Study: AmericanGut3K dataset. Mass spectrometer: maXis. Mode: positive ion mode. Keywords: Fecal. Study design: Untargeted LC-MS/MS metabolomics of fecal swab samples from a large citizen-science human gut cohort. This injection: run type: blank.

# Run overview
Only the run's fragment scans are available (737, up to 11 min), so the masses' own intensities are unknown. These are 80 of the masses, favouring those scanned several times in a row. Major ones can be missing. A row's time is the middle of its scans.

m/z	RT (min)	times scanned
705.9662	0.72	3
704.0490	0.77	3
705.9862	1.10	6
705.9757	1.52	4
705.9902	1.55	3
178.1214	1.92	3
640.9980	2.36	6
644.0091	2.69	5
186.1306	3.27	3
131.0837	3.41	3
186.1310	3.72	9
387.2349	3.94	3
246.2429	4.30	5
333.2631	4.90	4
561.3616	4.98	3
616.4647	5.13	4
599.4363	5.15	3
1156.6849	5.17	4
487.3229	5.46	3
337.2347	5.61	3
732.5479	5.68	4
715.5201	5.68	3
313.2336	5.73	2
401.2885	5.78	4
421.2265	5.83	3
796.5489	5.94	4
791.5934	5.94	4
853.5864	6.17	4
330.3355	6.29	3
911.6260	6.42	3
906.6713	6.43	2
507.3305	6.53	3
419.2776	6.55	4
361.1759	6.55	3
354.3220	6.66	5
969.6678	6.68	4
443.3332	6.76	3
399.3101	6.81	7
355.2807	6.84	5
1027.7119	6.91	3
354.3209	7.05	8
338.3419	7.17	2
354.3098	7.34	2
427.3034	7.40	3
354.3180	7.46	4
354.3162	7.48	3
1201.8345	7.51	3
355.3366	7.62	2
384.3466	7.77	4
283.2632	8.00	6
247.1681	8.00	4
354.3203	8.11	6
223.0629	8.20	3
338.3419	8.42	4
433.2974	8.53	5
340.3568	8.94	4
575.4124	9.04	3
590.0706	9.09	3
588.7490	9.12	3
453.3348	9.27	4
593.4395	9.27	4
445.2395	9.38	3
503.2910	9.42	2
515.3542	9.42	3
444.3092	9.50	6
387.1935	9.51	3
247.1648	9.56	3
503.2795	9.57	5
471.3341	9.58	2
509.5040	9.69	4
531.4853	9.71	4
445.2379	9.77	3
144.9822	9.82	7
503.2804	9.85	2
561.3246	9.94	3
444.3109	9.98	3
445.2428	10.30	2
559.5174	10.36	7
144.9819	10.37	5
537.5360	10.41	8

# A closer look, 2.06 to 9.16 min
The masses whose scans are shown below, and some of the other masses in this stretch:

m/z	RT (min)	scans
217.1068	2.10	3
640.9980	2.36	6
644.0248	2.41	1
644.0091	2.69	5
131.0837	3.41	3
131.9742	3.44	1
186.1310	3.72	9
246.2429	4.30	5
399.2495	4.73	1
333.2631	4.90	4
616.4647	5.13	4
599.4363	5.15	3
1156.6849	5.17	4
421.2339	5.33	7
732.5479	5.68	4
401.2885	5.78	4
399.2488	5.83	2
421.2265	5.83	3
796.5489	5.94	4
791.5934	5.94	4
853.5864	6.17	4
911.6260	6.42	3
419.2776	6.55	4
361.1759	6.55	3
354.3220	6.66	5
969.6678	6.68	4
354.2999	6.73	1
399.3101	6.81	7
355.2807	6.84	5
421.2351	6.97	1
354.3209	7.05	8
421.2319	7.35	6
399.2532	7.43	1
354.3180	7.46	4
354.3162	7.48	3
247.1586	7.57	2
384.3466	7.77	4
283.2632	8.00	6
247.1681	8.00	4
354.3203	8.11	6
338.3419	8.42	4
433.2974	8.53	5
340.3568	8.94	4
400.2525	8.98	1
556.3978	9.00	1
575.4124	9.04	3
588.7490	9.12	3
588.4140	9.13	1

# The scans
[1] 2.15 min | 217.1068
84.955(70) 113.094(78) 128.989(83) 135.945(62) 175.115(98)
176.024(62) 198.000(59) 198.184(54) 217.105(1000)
Ion formula probably C10H17O5+. A better scan would help confirm this.

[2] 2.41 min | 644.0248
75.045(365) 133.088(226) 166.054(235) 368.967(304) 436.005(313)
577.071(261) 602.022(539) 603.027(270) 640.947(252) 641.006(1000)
Small ions: 75.045 C3H7O2+.

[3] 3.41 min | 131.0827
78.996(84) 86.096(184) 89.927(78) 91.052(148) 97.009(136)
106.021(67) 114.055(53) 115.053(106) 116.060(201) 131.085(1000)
Neutral losses: NH3 to 114.055. Small ions: 114.055 C5H8NO2+.

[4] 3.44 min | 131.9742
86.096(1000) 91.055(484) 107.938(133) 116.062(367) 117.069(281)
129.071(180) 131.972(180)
Unknown.

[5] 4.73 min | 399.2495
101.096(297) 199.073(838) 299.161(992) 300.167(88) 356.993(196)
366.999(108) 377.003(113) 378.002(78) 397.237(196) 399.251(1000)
Tentatively Tri(butoxyethyl)phosphate, CCCCOCCOP(=O)(OCCOCCCC)OCCOCCCC or a related isomer (C18H39O7P, [M+H]+). A better scan would help confirm this. Estimated probability 0.64.
Assigned peaks: 101.096 C6H13O+; 199.073 C6H16O5P+; 299.161 C12H28O6P+ loss of C6H12O; 399.251 C18H40O7P+ precursor
Chance of each structure for C18H39O7P [M+H]+: Tri(butoxyethyl)phosphate, CCCCOCCOP(=O)(OCCOCCCC)OCCOCCCC: 0.44; tris[1-(2-methylpropoxy)ethyl] phosphate, CC(C)COC(C)OP(=O)(OC(C)OCC(C)C)OC(C)OCC(C)C: 0.08; something else: 0.48

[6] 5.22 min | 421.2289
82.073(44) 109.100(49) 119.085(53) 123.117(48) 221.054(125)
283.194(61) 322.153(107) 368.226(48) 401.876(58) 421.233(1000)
Small ions: 123.117 C9H15+, 119.085 C9H11+.

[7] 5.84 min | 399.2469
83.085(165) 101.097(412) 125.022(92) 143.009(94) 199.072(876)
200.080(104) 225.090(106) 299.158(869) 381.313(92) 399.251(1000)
Small ions: 101.097 C6H13O+, 83.085 C6H11+.

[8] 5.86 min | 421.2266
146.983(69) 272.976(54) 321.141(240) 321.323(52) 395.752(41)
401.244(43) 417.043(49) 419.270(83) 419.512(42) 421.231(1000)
Unknown.

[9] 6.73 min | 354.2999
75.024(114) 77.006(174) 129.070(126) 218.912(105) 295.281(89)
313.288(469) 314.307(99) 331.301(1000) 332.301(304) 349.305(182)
Ion formula probably C21H40NO3+. Some main peaks are unassigned, so the spectrum may be mixed.

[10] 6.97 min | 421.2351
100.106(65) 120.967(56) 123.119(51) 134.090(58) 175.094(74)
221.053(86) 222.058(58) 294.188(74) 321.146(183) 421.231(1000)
Ion formula probably C18H39NaO7P+. A better scan would help confirm this.

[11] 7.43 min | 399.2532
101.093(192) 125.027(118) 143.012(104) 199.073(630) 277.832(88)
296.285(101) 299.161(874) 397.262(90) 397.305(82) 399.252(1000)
[M+H]+ of C18H39O7P, probably Tri(butoxyethyl)phosphate, CCCCOCCOP(=O)(OCCOCCCC)OCCOCCCC. A better scan would help confirm this. Estimated probability 0.82.
Assigned peaks: 199.073 C6H16O5P+; 299.161 C12H28O6P+ loss of C6H12O; 399.252 C18H40O7P+ precursor
Chance of each structure for C18H39O7P [M+H]+: Tri(butoxyethyl)phosphate, CCCCOCCOP(=O)(OCCOCCCC)OCCOCCCC: 0.82; something else: 0.18

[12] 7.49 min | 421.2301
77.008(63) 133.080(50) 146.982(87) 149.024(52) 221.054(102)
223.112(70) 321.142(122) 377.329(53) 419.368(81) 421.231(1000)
[M+Na]+ of C18H39O7P, probably Tri(butoxyethyl)phosphate, CCCCOCCOP(=O)(OCCOCCCC)OCCOCCCC.

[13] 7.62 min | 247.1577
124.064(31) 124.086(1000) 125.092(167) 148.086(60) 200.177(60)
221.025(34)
Unassigned.

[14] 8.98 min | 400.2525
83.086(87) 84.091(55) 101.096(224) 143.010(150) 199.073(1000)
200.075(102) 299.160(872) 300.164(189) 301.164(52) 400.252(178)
[M+H]+ of C18H39O7P, probably Tri(butoxyethyl)phosphate, CCCCOCCOP(=O)(OCCOCCCC)OCCOCCCC. The selected precursor is its M+1 isotope peak. Estimated probability 0.85.

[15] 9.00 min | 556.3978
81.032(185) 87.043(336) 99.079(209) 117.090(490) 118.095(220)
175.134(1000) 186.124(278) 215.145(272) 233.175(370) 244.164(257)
Ion formula probably C34H54NO5+. A better scan would help confirm this.

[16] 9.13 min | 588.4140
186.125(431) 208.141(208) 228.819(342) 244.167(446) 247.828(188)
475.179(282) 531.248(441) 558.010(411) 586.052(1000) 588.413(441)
Unassigned.

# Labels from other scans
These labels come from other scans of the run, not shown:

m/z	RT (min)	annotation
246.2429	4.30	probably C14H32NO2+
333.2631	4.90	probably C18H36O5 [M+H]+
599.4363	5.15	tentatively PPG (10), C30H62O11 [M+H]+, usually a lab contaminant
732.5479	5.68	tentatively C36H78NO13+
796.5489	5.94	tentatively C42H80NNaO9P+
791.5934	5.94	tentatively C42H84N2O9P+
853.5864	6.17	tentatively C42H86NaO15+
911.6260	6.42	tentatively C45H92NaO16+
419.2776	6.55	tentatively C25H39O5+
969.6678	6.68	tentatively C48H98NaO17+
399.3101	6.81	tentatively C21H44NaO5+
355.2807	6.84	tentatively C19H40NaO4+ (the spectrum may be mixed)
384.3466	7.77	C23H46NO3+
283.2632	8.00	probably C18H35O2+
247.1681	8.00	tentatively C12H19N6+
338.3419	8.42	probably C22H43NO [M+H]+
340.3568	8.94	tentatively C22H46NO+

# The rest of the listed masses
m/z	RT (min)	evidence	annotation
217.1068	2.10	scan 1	tentatively C10H17O5+
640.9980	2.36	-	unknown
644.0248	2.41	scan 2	unknown
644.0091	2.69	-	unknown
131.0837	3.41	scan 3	unknown
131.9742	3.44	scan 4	unknown
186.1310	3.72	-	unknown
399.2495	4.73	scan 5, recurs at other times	tentatively Tri(butoxyethyl)phosphate or an isomer, C18H39O7P [M+H]+, usually a lab contaminant (perhaps background, or a peak's tail)
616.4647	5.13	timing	probably [M+NH4]+ of the molecule that gives 599.4363 (tentatively PPG (10)), usually a lab contaminant
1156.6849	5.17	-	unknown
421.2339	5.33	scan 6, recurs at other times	unknown (perhaps background, or a peak's tail)
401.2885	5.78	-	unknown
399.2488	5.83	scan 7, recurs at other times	unknown (perhaps background, or a peak's tail)
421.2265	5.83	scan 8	unknown
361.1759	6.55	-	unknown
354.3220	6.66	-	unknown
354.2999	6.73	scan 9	tentatively C21H40NO3+ (the spectrum may be mixed)
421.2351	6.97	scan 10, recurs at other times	tentatively C18H39NaO7P+ (perhaps background, or a peak's tail)
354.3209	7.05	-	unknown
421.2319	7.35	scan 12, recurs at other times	likely Tri(butoxyethyl)phosphate, C18H39O7P [M+Na]+, usually a lab contaminant (perhaps background, or a peak's tail)
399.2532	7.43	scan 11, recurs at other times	likely Tri(butoxyethyl)phosphate, C18H39O7P [M+H]+, usually a lab contaminant (perhaps background, or a peak's tail)
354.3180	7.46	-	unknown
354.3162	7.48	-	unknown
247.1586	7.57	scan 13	unknown
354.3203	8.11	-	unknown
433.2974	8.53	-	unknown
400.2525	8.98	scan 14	perhaps an isotope peak of C18H40O7P+
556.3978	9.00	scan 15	tentatively C34H54NO5+
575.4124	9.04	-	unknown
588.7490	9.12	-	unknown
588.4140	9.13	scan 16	unknown

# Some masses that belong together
- At 5.15 min, 2 masses probably come from one molecule, tentatively PPG (10) (C30H62O11), usually a lab contaminant: 599.4363 [M+H]+ and 616.4647 [M+NH4]+.